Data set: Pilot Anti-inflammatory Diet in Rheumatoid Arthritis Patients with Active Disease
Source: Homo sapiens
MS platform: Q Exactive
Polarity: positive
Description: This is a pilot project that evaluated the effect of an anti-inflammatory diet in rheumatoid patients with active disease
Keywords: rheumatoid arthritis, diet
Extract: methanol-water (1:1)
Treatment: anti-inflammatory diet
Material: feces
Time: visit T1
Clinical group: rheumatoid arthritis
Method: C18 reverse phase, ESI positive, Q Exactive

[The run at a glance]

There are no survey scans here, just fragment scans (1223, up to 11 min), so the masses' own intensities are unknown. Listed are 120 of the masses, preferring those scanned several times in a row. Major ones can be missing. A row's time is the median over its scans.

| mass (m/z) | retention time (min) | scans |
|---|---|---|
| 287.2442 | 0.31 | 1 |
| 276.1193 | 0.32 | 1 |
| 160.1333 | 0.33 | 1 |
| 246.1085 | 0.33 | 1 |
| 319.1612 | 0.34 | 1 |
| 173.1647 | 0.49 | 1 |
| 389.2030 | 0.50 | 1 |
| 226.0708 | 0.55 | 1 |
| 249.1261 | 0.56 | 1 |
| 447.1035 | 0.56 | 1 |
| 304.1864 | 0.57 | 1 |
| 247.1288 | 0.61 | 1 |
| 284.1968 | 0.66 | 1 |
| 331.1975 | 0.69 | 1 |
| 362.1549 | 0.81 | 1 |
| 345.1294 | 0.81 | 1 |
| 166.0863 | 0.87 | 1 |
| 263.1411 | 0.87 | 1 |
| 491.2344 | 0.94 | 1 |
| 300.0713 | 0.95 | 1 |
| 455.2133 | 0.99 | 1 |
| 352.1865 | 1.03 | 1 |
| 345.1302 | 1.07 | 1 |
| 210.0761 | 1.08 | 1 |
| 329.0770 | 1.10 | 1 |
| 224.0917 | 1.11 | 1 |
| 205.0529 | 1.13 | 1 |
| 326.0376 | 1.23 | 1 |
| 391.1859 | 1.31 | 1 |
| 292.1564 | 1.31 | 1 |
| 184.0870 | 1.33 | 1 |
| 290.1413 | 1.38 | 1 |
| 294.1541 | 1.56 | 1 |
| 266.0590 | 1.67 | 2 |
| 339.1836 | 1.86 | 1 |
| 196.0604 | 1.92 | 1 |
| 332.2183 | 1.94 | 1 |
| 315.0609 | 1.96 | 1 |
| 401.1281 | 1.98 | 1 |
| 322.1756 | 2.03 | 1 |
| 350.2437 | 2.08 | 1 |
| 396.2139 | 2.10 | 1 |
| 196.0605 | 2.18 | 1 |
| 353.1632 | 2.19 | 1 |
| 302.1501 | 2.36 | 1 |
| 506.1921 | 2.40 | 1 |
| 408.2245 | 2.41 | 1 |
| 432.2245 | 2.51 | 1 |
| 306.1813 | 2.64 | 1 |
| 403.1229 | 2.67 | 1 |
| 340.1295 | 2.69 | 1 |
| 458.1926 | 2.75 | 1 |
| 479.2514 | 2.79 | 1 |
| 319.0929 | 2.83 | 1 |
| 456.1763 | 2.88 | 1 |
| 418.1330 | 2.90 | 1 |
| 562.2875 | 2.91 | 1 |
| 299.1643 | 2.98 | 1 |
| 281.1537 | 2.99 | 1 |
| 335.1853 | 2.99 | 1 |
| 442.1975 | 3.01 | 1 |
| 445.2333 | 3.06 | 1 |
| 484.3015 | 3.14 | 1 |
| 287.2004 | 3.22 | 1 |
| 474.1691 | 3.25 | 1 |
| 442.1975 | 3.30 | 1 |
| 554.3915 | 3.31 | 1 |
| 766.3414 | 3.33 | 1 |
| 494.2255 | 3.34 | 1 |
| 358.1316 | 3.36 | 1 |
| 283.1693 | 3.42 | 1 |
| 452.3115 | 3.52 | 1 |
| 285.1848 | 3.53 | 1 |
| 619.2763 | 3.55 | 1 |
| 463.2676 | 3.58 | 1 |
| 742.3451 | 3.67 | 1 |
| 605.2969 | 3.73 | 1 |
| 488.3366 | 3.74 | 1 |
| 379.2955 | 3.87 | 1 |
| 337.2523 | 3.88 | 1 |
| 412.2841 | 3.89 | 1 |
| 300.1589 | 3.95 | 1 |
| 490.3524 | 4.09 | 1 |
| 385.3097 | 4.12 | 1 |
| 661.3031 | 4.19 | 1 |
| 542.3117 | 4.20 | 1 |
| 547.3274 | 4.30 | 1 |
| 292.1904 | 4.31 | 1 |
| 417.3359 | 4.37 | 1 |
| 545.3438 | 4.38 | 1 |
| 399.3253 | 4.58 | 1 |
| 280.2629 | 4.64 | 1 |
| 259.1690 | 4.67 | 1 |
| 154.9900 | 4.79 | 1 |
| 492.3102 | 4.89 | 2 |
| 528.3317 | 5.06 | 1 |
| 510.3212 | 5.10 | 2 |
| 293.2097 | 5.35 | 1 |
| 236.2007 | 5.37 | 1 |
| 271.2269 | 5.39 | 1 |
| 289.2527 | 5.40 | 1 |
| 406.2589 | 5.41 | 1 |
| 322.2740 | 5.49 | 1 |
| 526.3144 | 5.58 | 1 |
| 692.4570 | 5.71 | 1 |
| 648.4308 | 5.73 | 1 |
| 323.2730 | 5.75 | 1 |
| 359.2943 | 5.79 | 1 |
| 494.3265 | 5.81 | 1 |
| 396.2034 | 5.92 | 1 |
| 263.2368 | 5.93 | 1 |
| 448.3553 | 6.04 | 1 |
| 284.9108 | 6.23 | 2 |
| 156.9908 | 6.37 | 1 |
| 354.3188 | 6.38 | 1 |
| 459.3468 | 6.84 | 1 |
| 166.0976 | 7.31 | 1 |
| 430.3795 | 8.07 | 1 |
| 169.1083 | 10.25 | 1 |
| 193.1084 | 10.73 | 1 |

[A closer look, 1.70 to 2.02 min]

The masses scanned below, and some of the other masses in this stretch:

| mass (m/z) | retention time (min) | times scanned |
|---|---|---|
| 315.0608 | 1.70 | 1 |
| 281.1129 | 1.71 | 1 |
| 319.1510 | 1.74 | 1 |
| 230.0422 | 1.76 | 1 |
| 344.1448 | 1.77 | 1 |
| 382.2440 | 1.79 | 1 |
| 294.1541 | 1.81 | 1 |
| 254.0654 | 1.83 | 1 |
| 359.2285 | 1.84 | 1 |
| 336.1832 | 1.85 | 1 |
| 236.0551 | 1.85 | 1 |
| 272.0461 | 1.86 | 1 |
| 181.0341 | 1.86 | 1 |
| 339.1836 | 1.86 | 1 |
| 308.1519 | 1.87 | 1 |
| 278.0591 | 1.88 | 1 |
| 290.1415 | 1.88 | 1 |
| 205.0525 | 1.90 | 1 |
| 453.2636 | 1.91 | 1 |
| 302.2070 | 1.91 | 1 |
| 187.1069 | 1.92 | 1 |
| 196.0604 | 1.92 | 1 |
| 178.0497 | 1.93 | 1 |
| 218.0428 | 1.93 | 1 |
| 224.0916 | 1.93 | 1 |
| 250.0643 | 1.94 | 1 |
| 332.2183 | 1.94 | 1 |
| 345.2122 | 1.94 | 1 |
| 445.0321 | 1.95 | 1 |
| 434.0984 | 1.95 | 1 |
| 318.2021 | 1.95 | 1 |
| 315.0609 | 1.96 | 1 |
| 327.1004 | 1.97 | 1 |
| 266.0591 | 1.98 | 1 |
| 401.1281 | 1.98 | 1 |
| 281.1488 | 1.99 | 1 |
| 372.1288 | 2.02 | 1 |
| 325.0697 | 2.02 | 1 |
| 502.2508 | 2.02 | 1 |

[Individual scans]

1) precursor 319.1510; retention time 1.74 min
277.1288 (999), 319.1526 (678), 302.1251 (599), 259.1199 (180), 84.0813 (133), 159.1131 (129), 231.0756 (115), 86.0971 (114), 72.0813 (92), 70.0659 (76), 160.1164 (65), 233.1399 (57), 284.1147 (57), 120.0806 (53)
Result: Ion formula probably C14H19N6O3+.
Peak formulas, by exact mass:
m/z 70.0659 C4H8N+
m/z 72.0813 C4H10N+
m/z 84.0813 C5H10N+
m/z 86.0971 C5H12N+
m/z 120.0806 C8H10N+ (loss of C6H9N5O3)
m/z 159.1131 C7H15N2O2+ (loss of C7H4N4O)
m/z 231.0756 C10H9N5O2+•
m/z 233.1399 C12H17N4O+ (loss of C2H2N2O2)
m/z 259.1199 C13H15N4O2+ (loss of CH4N2O)
m/z 284.1147 C14H14N5O2+ (loss of H2O + NH3)
m/z 302.1251 C14H16N5O3+ (loss of NH3)
m/z 319.1526 C14H19N6O3+ precursor

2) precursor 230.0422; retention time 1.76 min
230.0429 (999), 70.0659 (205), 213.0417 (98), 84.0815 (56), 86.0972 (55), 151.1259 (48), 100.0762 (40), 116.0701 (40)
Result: Formula: undetermined. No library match.

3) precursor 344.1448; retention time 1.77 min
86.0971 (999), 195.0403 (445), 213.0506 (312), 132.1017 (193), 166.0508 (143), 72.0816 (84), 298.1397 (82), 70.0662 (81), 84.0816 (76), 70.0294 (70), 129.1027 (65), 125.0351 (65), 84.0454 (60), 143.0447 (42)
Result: Ion C14H22N3O7+, likely [M+H]+ of C14H21N3O7; structure open.
Peak formulas, by exact mass:
m/z 70.0294 C3H4NO+
m/z 70.0662 C4H8N+
m/z 72.0816 C4H10N+
m/z 84.0454 C4H6NO+
m/z 84.0816 C5H10N+
m/z 86.0971 C5H12N+
m/z 125.0351 C5H5N2O2+
m/z 129.1027 C6H13N2O+
m/z 132.1017 C6H14NO2+
m/z 143.0447 C5H7N2O3+
m/z 166.0508 C8H8NO3+ (loss of C6H14N2O4)
m/z 195.0403 C8H7N2O4+ (loss of C6H15NO3)
m/z 213.0506 C8H9N2O5+ (loss of C6H13NO2)
m/z 298.1397 C13H20N3O5+ (loss of CH2O2)

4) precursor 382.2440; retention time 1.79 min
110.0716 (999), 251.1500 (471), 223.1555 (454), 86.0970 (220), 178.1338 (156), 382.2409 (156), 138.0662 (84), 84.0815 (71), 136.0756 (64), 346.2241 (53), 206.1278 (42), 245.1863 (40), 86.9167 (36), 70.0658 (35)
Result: Ion C18H32N5O4+, likely [M+H]+ of C18H31N5O4; structure open. Likely class: Polypeptides.
Candidates for C18H31N5O4 [M+H]+, with the chance of each:
CC(C)CC(NC(=O)C(CC(C)C)NC(=O)C(N)Cc1cnc[nH]1)C(=O)O (0.16)
CCC(C)C(NC(=O)C(CC(C)C)NC(=O)C(N)Cc1cnc[nH]1)C(=O)O (0.08)
CCC(C)C(NC(=O)C(NC(=O)C(N)Cc1cnc[nH]1)C(C)CC)C(=O)O (0.08)
CCC(C)C(NC(=O)C(N)Cc1cnc[nH]1)C(=O)NC(CC(C)C)C(=O)O (0.06)
other (0.62)
Peak formulas, by exact mass:
m/z 84.0815 C5H10N+
m/z 86.0970 C5H12N+
m/z 110.0716 C5H8N3+
m/z 136.0756 C8H10NO+
m/z 138.0662 C6H8N3O+
m/z 178.1338 C10H16N3+
m/z 223.1555 C11H19N4O+ (loss of C7H13NO3)
m/z 245.1863 C12H25N2O3+ (loss of C6H7N3O)
m/z 251.1500 C12H19N4O2+ (loss of C6H13NO2)
m/z 346.2241 C18H28N5O2+ (loss of 2 H2O)
m/z 382.2409 C18H32N5O4+ precursor

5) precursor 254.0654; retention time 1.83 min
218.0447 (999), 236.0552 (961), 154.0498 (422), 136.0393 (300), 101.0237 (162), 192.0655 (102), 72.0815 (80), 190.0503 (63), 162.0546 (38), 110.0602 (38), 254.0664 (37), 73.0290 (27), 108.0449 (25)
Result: Ion C11H12NO6+, likely [M+H]+ of C11H11NO6; structure open. Likely class: Benzene and substituted derivatives.
Candidates for C11H11NO6 [M+H]+, with the chance of each:
5-(3-carboxypropanoylamino)-2-hydroxybenzoic acid, O=C(O)CCC(=O)Nc1ccc(O)c(C(=O)O)c1 (0.49)
4-(3-carboxypropanoylamino)-2-hydroxybenzoic acid, O=C(O)CCC(=O)Nc1ccc(C(=O)O)c(O)c1 (0.12)
other (0.39)
Peak formulas, by exact mass:
m/z 101.0237 C4H5O3+ (loss of C7H7NO3)
m/z 136.0393 C7H6NO2+ (loss of C4H6O4)
m/z 154.0498 C7H8NO3+ (loss of C4H4O3)
m/z 190.0503 C10H8NO3+ (loss of CH2O2 + H2O)
m/z 192.0655 C10H10NO3+ (loss of CH2O3)
m/z 218.0447 C11H8NO4+ (loss of 2 H2O)
m/z 236.0552 C11H10NO5+ (loss of H2O)
m/z 254.0664 C11H12NO6+ precursor

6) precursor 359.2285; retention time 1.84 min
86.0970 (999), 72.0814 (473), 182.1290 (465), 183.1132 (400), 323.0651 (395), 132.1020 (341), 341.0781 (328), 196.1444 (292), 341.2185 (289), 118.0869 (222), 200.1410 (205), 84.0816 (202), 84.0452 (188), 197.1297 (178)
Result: Tentatively Gln-Val-Leu, CC(C)CC(NC(=O)C(NC(=O)C(N)CCC(N)=O)C(C)C)C(=O)O or a related isomer (C16H30N4O5, [M+H]+).
Candidates for C16H30N4O5 [M+H]+, with the chance of each:
Gln-Val-Leu, CC(C)CC(NC(=O)C(NC(=O)C(N)CCC(N)=O)C(C)C)C(=O)O (0.33)
Gln-Val-Ile, CCC(C)C(NC(=O)C(NC(=O)C(N)CCC(N)=O)C(C)C)C(=O)O (0.12)
other (0.55)
Peak formulas, by exact mass:
m/z 72.0814 C4H10N+
m/z 84.0452 C4H6NO+
m/z 84.0816 C5H10N+
m/z 86.0970 C5H12N+
m/z 118.0869 C5H12NO2+
m/z 132.1020 C6H14NO2+
m/z 182.1290 C9H16N3O+ (loss of C7H15NO4)
m/z 183.1132 C9H15N2O2+ (loss of C7H16N2O3)
m/z 196.1444 C10H18N3O+ (loss of C6H13NO4)
m/z 197.1297 C10H17N2O2+ (loss of C6H14N2O3)
m/z 341.2185 C16H29N4O4+ (loss of H2O)

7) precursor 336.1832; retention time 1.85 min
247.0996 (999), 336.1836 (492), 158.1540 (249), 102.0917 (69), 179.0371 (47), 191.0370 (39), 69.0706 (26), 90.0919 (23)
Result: Putatively Hydroxychloroquine (C18H26ClN3O, [M+H]+): CCN(CCO)CCCC(C)Nc1ccnc2cc(Cl)ccc12. Belongs to Organoheterocyclic compounds > Quinolines and derivatives.
Peak formulas, by exact mass:
m/z 69.0706 C5H9+
m/z 90.0919 C4H12NO+ (piece *N(CC)CCO)
m/z 102.0917 C5H12NO+ (piece *CN(CC)CCO)
m/z 158.1540 C9H20NO+ (piece *C(C)CCCN(CC)CCO)
m/z 179.0371 C9H8ClN2+ (piece *Nc1ccnc2cc(Cl)ccc12)
m/z 191.0370 C10H8ClN2+ (loss of C8H19NO)
m/z 247.0996 C14H16ClN2+ (piece *CCCC(C)Nc1ccnc2cc(Cl)ccc12)
m/z 336.1836 C18H27ClN3O+ precursor

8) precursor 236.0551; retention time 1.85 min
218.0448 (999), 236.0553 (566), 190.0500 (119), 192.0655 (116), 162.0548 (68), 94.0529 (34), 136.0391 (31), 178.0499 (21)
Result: Comes out with scan 5, and the two masses fit one molecule, C11H11NO6, as [M+H]+ there and [M+H-H2O]+ here. That would make the ion C11H10NO5+.
Peak formulas, by exact mass:
m/z 162.0548 C9H8NO2+ (loss of C2H2O3)
m/z 190.0500 C10H8NO3+ (loss of CH2O2)
m/z 192.0655 C10H10NO3+ (loss of CO2)
m/z 218.0448 C11H8NO4+ (loss of H2O)
m/z 236.0553 C11H10NO5+ precursor

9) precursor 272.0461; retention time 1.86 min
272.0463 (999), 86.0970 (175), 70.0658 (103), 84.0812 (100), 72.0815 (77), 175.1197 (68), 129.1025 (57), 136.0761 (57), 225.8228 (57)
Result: The ion is C11H11N3NaO2S+. Another ion of the same compound would help confirm this.

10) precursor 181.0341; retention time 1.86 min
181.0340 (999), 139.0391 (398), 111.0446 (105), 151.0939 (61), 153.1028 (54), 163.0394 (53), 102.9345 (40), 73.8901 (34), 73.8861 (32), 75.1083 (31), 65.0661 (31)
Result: Fragments with one fitting formula: 111.0446 C6H7O2+. Formula: undetermined. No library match.

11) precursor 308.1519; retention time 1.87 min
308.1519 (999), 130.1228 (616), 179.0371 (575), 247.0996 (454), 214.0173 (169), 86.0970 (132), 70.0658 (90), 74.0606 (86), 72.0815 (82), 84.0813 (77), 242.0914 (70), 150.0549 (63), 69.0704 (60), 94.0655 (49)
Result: [M+H]+ of C16H22ClN3O. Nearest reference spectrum Cletoquine, CC(CCCNCCO)Nc1ccnc2cc(Cl)ccc12; the fit is partial, so an isomer is as likely.
Peak formulas, by exact mass:
m/z 69.0704 C5H9+
m/z 74.0606 C3H8NO+
m/z 84.0813 C5H10N+
m/z 130.1228 C7H16NO+ (loss of C9H7ClN2)
m/z 179.0371 C9H8ClN2+ (loss of C7H15NO)
m/z 247.0996 C14H16ClN2+ (loss of C2H7NO)
m/z 308.1519 C16H23ClN3O+ precursor

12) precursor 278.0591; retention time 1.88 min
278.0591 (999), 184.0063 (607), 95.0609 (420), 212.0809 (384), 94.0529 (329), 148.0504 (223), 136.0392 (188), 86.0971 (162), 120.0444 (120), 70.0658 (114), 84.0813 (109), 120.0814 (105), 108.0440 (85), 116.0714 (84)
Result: Ion C12H12N3O3S+, likely [M+H]+ of C12H11N3O3S; structure open. Likely class: Benzene and substituted derivatives.
Candidates for C12H11N3O3S [M+H]+, with the chance of each:
N-[4-(pyridin-2-ylsulfamoyl)phenyl]formamide, O=CNc1ccc(S(=O)(=O)Nc2ccccn2)cc1 (in silico) (0.21)
other (0.79)
Peak formulas, by exact mass:
m/z 70.0658 C4H8N+
m/z 94.0529 C5H6N2+•
m/z 95.0609 C5H7N2+ (loss of C7H5NO3S)
m/z 108.0440 C6H6NO+ (loss of C6H6N2O2S)
m/z 120.0444 C7H6NO+ (loss of C5H6N2O2S)
m/z 120.0814 C8H10N+ (loss of C4H2N2O3S)
m/z 136.0392 C7H6NO2+ (loss of C5H6N2OS)
m/z 148.0504 C7H6N3O+ (loss of C5H6O2S)
m/z 184.0063 C7H6NO3S+ (loss of C5H6N2)
m/z 278.0591 C12H12N3O3S+ precursor

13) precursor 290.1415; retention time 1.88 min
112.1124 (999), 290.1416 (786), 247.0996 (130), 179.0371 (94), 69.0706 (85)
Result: The ion is C16H21ClN3+. Likely class: Quinolines and derivatives.
Peak formulas, by exact mass:
m/z 69.0706 C5H9+
m/z 112.1124 C7H14N+ (loss of C9H7ClN2)
m/z 179.0371 C9H8ClN2+ (loss of C7H13N)
m/z 247.0996 C14H16ClN2+ (loss of C2H5N)
m/z 290.1416 C16H21ClN3+ precursor

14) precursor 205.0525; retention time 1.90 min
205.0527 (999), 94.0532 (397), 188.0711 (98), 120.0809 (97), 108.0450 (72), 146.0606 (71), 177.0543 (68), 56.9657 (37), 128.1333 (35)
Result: Candidate ion formulas, none certain: C11H10ClN2+ 0.94. If right, neutral C11H9ClN2, [M+H]+. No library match.

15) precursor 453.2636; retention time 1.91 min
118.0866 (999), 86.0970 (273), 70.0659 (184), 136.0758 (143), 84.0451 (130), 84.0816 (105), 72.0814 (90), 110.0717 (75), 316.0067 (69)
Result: Fragments with one fitting formula: 136.0758 C8H10NO+, 118.0866 C5H12NO2+, 110.0717 C5H8N3+, 86.0970 C5H12N+, 84.0451 C4H6NO+, 72.0814 C4H10N+. Often a marker: 86.0970 (leucine or isoleucine immonium); isomers are possible. Candidate ion formulas, none certain: C21H37N6O3S+ 0.11. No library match.

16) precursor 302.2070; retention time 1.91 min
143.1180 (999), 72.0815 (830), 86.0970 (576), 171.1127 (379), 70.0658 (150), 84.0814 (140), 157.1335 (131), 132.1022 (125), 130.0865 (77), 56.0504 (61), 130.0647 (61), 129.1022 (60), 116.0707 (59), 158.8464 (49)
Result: Ion C14H28N3O4+, likely [M+H]+ of C14H27N3O4; structure open.
Candidates for C14H27N3O4 [M+H]+, with the chance of each:
Ala-Val-Ile, CCC(C)C(NC(=O)C(NC(=O)C(C)N)C(C)C)C(=O)O (0.17)
Ala-Val-Leu, CC(C)CC(NC(=O)C(NC(=O)C(C)N)C(C)C)C(=O)O (0.12)
other (0.71)
Peak formulas, by exact mass:
m/z 56.0504 C3H6N+
m/z 70.0658 C4H8N+
m/z 72.0815 C4H10N+
m/z 84.0814 C5H10N+
m/z 86.0970 C5H12N+
m/z 116.0707 C5H10NO2+ (loss of C9H18N2O2)
m/z 129.1022 C6H13N2O+ (loss of C8H15NO3)
m/z 130.0647 C9H8N+
m/z 130.0865 C6H12NO2+ (loss of C8H16N2O2)
m/z 132.1022 C6H14NO2+ (loss of C8H14N2O2)
m/z 143.1180 C7H15N2O+ (loss of C7H13NO3)
m/z 157.1335 C8H17N2O+ (loss of C6H11NO3)
m/z 171.1127 C8H15N2O2+ (loss of C6H13NO2)

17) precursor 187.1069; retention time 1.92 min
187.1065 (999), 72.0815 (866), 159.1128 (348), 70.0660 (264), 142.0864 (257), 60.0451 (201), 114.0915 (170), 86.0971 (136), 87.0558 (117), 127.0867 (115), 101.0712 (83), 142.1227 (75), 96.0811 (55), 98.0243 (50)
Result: The ion is C8H15N2O3+.
Candidates for C8H14N2O3 [M+H]+, with the chance of each:
3-(hydroxymethyl)-6-propan-2-ylpiperazine-2,5-dione, CC(C)C1NC(=O)C(CO)NC1=O (0.26)
other (0.74)
Peak formulas, by exact mass:
m/z 60.0451 C2H6NO+ (loss of C6H9NO2)
m/z 70.0660 C4H8N+ (loss of C4H7NO3)
m/z 72.0815 C4H10N+ (loss of C4H5NO3)
m/z 86.0971 C5H12N+ (loss of C3H3NO3)
m/z 87.0558 C3H7N2O+ (loss of C5H8O2)
m/z 96.0811 C6H10N+ (loss of C2H5NO3)
m/z 98.0243 C4H4NO2+ (loss of C4H11NO)
m/z 101.0712 C4H9N2O+ (loss of C4H6O2)
m/z 114.0915 C6H12NO+ (loss of C2H3NO2)
m/z 127.0867 C6H11N2O+ (loss of C2H4O2)
m/z 142.0864 C7H12NO2+ (loss of CH3NO)
m/z 159.1128 C7H15N2O2+ (loss of CO)
m/z 187.1065 C8H15N2O3+ precursor

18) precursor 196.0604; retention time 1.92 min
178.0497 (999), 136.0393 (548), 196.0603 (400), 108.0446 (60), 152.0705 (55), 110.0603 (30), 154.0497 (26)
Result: Ion C9H10NO4+, likely [M+H]+ of C9H9NO4; structure open.
Peak formulas, by exact mass:
m/z 108.0446 C6H6NO+ (loss of C3H4O3)
m/z 136.0393 C7H6NO2+ (loss of C2H4O2)
m/z 152.0705 C8H10NO2+ (loss of CO2)
m/z 178.0497 C9H8NO3+ (loss of H2O)
m/z 196.0603 C9H10NO4+ precursor

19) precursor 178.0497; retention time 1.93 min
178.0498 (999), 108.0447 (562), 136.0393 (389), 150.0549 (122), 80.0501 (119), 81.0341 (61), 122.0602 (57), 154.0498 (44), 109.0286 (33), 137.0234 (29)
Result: Comes out with scan 18, and together they fit one molecule, C9H9NO4, as [M+H]+ there and [M+H-H2O]+ here. That would make the ion C9H8NO3+.
Peak formulas, by exact mass:
m/z 80.0501 C5H6N+ (loss of C4H2O3)
m/z 81.0341 C5H5O+ (loss of C4H3NO2)
m/z 108.0447 C6H6NO+ (loss of C3H2O2)
m/z 109.0286 C6H5O2+ (loss of C3H3NO)
m/z 122.0602 C7H8NO+ (loss of C2O2)
m/z 136.0393 C7H6NO2+ (loss of C2H2O)
m/z 137.0234 C7H5O3+ (loss of C2H3N)
m/z 150.0549 C8H8NO2+ (loss of CO)
m/z 178.0498 C9H8NO3+ precursor

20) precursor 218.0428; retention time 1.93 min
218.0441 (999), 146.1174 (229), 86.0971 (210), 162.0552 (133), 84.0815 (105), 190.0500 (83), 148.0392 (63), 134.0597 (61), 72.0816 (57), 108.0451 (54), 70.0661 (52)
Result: Appears at about the same time as scan 18, and the two masses fit one molecule, C9H9NO4, as [M+H]+ there and [M+Na]+ here. That would make the ion C9H9NNaO4+.

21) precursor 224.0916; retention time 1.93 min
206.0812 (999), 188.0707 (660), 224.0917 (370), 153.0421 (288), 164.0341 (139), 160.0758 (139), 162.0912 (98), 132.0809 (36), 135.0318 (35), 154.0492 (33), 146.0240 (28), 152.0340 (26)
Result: Ion C11H14NO4+, likely [M+H]+ of C11H13NO4; structure open. Likely class: Benzene and substituted derivatives.
Peak formulas, by exact mass:
m/z 153.0421 C7H7NO3+•
m/z 160.0758 C10H10NO+ (loss of CH2O2 + H2O)
m/z 162.0912 C10H12NO+ (loss of CH2O3)
m/z 164.0341 C8H6NO3+ (loss of C3H8O)
m/z 188.0707 C11H10NO2+ (loss of 2 H2O)
m/z 206.0812 C11H12NO3+ (loss of H2O)
m/z 224.0917 C11H14NO4+ precursor

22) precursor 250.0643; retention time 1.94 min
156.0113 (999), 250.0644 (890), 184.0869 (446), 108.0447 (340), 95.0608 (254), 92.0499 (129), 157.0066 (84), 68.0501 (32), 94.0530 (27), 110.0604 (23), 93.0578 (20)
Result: Level 2: Sulfapyridine | C11H11N3O2S | [M+H]+ | Nc1ccc(S(=O)(=O)Nc2ccccn2)cc1. Class: Benzene and substituted derivatives.
Peak formulas, by exact mass:
m/z 92.0499 C6H6N+ (piece *c1ccc(N)cc1)
m/z 95.0608 C5H7N2+ (piece *Nc1ccccn1)
m/z 108.0447 C6H6NO+ (loss of C5H6N2OS)
m/z 156.0113 C6H6NO2S+ (piece *S(=O)(=O)c1ccc(N)cc1)
m/z 157.0066 C5H5N2O2S+ (piece *S(=O)(=O)Nc1ccccn1)
m/z 184.0869 C11H10N3+ (loss of H2O2S)
m/z 250.0644 C11H12N3O2S+ precursor

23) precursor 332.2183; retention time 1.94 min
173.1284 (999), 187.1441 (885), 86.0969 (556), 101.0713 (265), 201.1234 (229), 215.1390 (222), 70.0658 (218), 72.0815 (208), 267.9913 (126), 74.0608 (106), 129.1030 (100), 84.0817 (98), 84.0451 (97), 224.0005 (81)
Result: Ion C15H30N3O5+, likely [M+H]+ of C15H29N3O5; structure open.
Candidates for C15H29N3O5 [M+H]+, with the chance of each:
Thr-Val-Leu, CC(C)CC(NC(=O)C(NC(=O)C(N)C(C)O)C(C)C)C(=O)O (0.20)
Thr-Val-Ile, CCC(C)C(NC(=O)C(NC(=O)C(N)C(C)O)C(C)C)C(=O)O (0.14)
other (0.66)
Peak formulas, by exact mass:
m/z 70.0658 C4H8N+
m/z 72.0815 C4H10N+
m/z 74.0608 C3H8NO+
m/z 84.0451 C4H6NO+
m/z 84.0817 C5H10N+
m/z 86.0969 C5H12N+
m/z 101.0713 C4H9N2O+
m/z 129.1030 C6H13N2O+
m/z 173.1284 C8H17N2O2+ (loss of C7H13NO3)
m/z 187.1441 C9H19N2O2+ (loss of C6H11NO3)
m/z 201.1234 C9H17N2O3+ (loss of C6H13NO2)
m/z 215.1390 C10H19N2O3+ (loss of C5H11NO2)

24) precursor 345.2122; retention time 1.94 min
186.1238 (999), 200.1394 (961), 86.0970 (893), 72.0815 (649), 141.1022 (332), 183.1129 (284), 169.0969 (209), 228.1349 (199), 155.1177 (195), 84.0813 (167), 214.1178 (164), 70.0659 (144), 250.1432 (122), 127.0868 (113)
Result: Ion C15H29N4O5+, likely [M+H]+ of C15H28N4O5; structure open.
Peak formulas, by exact mass:
m/z 70.0659 C4H8N+
m/z 72.0815 C4H10N+
m/z 84.0813 C5H10N+
m/z 86.0970 C5H12N+
m/z 127.0868 C6H11N2O+
m/z 141.1022 C7H13N2O+
m/z 155.1177 C8H15N2O+ (loss of C7H14N2O4)
m/z 169.0969 C8H13N2O2+ (loss of C7H16N2O3)
m/z 183.1129 C9H15N2O2+ (loss of C6H14N2O3)
m/z 186.1238 C8H16N3O2+ (loss of C7H13NO3)
m/z 200.1394 C9H18N3O2+ (loss of C6H11NO3)
m/z 228.1349 C10H18N3O3+ (loss of C5H11NO2)

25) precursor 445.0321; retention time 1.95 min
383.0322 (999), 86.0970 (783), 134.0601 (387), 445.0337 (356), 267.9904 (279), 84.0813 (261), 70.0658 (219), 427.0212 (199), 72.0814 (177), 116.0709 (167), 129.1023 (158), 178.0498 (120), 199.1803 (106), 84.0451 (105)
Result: Fragments with one fitting formula: 129.1023 C6H13N2O+, 116.0709 C5H10NO2+, 86.0970 C5H12N+, 84.0813 C5H10N+, 72.0814 C4H10N+, 70.0658 C4H8N+. Often a marker: 86.0970 (leucine or isoleucine immonium), 84.0813 (lysine or pipecolate immonium), 70.0658 (proline immonium); isomers are possible. Formula: undetermined. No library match.

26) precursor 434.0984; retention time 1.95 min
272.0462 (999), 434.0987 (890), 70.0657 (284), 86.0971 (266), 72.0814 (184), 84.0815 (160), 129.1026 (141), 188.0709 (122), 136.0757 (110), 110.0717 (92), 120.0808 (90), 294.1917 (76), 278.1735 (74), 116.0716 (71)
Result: Ion C17H21N3NaO7S+, likely [M+Na]+ of C17H21N3O7S; structure open. Another ion of the same compound would help confirm this.
Peak formulas, by exact mass:
m/z 70.0657 C4H8N+
m/z 72.0814 C4H10N+
m/z 84.0815 C5H10N+
m/z 86.0971 C5H12N+
m/z 110.0717 C5H8N3+
m/z 116.0716 C5H10NO2+
m/z 120.0808 C8H10N+
m/z 129.1026 C6H13N2O+
m/z 136.0757 C8H10NO+
m/z 272.0462 C11H11N3NaO2S+ (loss of C6H10O5)
m/z 434.0987 C17H21N3NaO7S+ precursor

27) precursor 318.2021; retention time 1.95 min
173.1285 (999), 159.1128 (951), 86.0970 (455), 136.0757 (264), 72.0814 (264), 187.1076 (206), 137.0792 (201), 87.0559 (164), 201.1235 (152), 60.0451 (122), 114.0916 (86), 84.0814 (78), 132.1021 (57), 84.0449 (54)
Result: Ion C14H28N3O5+, likely [M+H]+ of C14H27N3O5; structure open. Likely class: Carboxylic acids and derivatives.
Candidates for C14H27N3O5 [M+H]+, with the chance of each:
Ser-Val-Ile, CCC(C)C(NC(=O)C(NC(=O)C(N)CO)C(C)C)C(=O)O (0.20)
Ser-Val-Leu, CC(C)CC(NC(=O)C(NC(=O)C(N)CO)C(C)C)C(=O)O (0.15)
Ser-Leu-Val, CC(C)CC(NC(=O)C(N)CO)C(=O)NC(C(=O)O)C(C)C (0.07)
other (0.58)
Peak formulas, by exact mass:
m/z 60.0451 C2H6NO+
m/z 72.0814 C4H10N+
m/z 84.0449 C4H6NO+
m/z 84.0814 C5H10N+
m/z 86.0970 C5H12N+
m/z 87.0559 C3H7N2O+
m/z 114.0916 C6H12NO+
m/z 132.1021 C6H14NO2+ (loss of C8H14N2O3)
m/z 136.0757 C8H10NO+
m/z 159.1128 C7H15N2O2+ (loss of C7H13NO3)
m/z 173.1285 C8H17N2O2+ (loss of C6H11NO3)
m/z 187.1076 C8H15N2O3+ (loss of C6H13NO2)
m/z 201.1235 C9H17N2O3+ (loss of C5H11NO2)

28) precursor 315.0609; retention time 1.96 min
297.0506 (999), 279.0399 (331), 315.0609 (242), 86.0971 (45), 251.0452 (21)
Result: Ion C15H11N2O6+, likely [M+H]+ of C15H10N2O6; structure open.
Peak formulas, by exact mass:
m/z 297.0506 C15H9N2O5+ (loss of H2O)
m/z 315.0609 C15H11N2O6+ precursor

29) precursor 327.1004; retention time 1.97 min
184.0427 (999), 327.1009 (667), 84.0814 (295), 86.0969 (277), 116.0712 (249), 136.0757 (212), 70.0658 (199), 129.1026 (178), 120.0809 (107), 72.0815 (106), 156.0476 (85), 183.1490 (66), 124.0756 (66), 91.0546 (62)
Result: Candidate ion formulas, none certain: C14H19N2O5S+ 0.80. If right, neutral C14H18N2O5S, [M+H]+. If C14H19N2O5S+: fragments: 184.0427 C8H10NO2S+, 156.0476 C7H10NOS+, 136.0757 C8H10NO+, 129.1026 C6H13N2O+, 124.0756 C7H10NO+, 120.0809 C8H10N+, 116.0712 C5H10NO2+, 91.0546 C7H7+, 86.0969 C5H12N+, 84.0814 C5H10N+, 72.0815 C4H10N+, 70.0658 C4H8N+. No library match.

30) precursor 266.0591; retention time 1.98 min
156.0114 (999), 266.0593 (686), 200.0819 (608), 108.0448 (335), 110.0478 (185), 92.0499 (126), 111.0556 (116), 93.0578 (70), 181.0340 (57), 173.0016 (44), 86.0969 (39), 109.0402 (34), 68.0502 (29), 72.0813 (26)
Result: Ion C11H12N3O3S+, likely [M+H]+ of C11H11N3O3S; structure open. Likely class: Benzene and substituted derivatives.
Candidates for C11H11N3O3S [M+H]+, with the chance of each:
5-Hydroxysulfapyridine, Nc1ccc(S(=O)(=O)Nc2ccc(O)cn2)cc1 (0.36)
Nc1ccc(S(=O)(=O)Nc2ncccc2O)cc1 (in silico) (0.05)
other (0.59)
Peak formulas, by exact mass:
m/z 92.0499 C6H6N+ (loss of C5H6N2O3S)
m/z 108.0448 C6H6NO+ (loss of C5H6N2O2S)
m/z 110.0478 C5H6N2O+•
m/z 111.0556 C5H7N2O+ (loss of C6H5NO2S)
m/z 156.0114 C6H6NO2S+ (loss of C5H6N2O)
m/z 173.0016 C5H5N2O3S+ (loss of C6H7N)
m/z 200.0819 C11H10N3O+ (loss of H2O2S)
m/z 266.0593 C11H12N3O3S+ precursor

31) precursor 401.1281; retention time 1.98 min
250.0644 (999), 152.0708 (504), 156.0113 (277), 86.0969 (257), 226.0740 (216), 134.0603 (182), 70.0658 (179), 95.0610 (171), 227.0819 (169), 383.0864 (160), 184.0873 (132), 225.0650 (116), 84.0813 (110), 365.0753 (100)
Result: Ion C19H21N4O4S+, likely [M+H]+ of C19H20N4O4S; structure open.
Candidates for C19H20N4O4S [M+H]+, with the chance of each:
Cc1ncc(CO)c(CNc2ccc(S(=O)(=O)Nc3ccccn3)cc2)c1O (in silico) (0.22)
other (0.78)
Peak formulas, by exact mass:
m/z 70.0658 C4H8N+
m/z 84.0813 C5H10N+
m/z 86.0969 C5H12N+
m/z 95.0610 C5H7N2+
m/z 134.0603 C8H8NO+
m/z 152.0708 C8H10NO2+
m/z 156.0113 C6H6NO2S+
m/z 184.0873 C11H10N3+
m/z 225.0650 C5H13N4O4S+ (loss of C14H8)
m/z 250.0644 C11H12N3O2S+ (loss of C8H9NO2)

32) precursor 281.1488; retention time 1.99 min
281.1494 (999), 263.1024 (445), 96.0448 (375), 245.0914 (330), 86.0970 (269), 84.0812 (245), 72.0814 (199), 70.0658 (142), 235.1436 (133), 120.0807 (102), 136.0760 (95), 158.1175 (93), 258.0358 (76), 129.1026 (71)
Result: Ion formula probably C14H21N2O4+. This scan alone may not settle the call.
Peak formulas, by exact mass:
m/z 70.0658 C4H8N+
m/z 72.0814 C4H10N+
m/z 84.0812 C5H10N+ (loss of C9H11NO4)
m/z 86.0970 C5H12N+ (loss of C9H9NO4)
m/z 96.0448 C5H6NO+ (loss of C9H15NO3)
m/z 120.0807 C8H10N+ (loss of C6H11NO4)
m/z 129.1026 C6H13N2O+ (loss of C8H8O3)
m/z 136.0760 C8H10NO+ (loss of C6H11NO3)
m/z 158.1175 C8H16NO2+ (loss of C6H5NO2)
m/z 235.1436 C13H19N2O2+ (loss of CH2O2)
m/z 281.1494 C14H21N2O4+ precursor

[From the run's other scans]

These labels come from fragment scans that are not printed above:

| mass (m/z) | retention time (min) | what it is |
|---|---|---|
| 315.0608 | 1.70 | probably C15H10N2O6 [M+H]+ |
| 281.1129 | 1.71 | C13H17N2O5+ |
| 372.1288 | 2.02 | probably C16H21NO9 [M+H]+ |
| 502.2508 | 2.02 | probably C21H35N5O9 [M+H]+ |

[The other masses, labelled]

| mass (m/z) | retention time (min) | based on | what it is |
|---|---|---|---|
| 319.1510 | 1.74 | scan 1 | tentatively C14H19N6O3+ |
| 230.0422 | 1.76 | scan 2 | unknown |
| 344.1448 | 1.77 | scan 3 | probably C14H21N3O7 [M+H]+ |
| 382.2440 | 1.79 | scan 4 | probably C18H31N5O4 [M+H]+ |
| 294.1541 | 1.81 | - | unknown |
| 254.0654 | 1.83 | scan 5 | probably C11H11NO6 [M+H]+ |
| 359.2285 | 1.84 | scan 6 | tentatively Gln-Val-Leu or an isomer, C16H30N4O5 [M+H]+ |
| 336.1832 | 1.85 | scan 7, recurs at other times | putatively Hydroxychloroquine, C18H26ClN3O [M+H]+ (perhaps background, or a peak's tail) |
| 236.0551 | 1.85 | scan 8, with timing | probably [M+H-H2O]+ of the molecule that gives 254.0654 (C11H11NO6) |
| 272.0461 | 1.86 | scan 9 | probably C11H11N3NaO2S+ |
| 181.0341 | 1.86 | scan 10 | unknown |
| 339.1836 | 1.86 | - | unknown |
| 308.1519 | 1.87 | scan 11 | tentatively Cletoquine or an isomer, C16H22ClN3O [M+H]+ |
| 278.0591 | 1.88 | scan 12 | probably C12H11N3O3S [M+H]+ |
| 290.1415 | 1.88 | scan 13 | C16H21ClN3+ |
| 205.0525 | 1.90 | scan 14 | unknown |
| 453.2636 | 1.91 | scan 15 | unknown |
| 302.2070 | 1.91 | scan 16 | probably C14H27N3O4 [M+H]+ |
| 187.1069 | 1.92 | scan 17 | C8H15N2O3+ |
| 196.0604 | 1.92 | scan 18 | probably C9H9NO4 [M+H]+ |
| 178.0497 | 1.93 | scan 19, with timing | probably [M+H-H2O]+ of the molecule that gives 196.0604 (C9H9NO4) |
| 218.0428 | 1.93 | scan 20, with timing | probably [M+Na]+ of the molecule that gives 196.0604 (C9H9NO4) |
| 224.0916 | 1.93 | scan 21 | probably C11H13NO4 [M+H]+ |
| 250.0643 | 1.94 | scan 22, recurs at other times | putatively Sulfapyridine, C11H11N3O2S [M+H]+, often an added standard (perhaps background, or a peak's tail) |
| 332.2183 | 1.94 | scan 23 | probably C15H29N3O5 [M+H]+ |
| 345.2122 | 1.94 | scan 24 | probably C15H28N4O5 [M+H]+ |
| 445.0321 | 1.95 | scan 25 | unknown |
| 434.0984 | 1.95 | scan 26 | probably C17H21N3O7S [M+Na]+ |
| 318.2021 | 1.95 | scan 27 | probably C14H27N3O5 [M+H]+ |
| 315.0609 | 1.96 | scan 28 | probably C15H10N2O6 [M+H]+ |
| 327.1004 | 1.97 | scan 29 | unknown |
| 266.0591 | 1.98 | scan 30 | probably C11H11N3O3S [M+H]+ |
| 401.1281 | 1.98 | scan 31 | probably C19H20N4O4S [M+H]+ |
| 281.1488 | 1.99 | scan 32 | tentatively C14H21N2O4+ |
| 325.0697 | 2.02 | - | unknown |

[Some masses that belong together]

- At 1.83 min, 2 masses probably come from one molecule, C11H11NO6: 254.0654 [M+H]+ and 236.0551 [M+H-H2O]+.
- At 1.92 min, 3 masses probably come from one molecule, C9H9NO4: 196.0604 [M+H]+, 218.0428 [M+Na]+ and 178.0497 [M+H-H2O]+.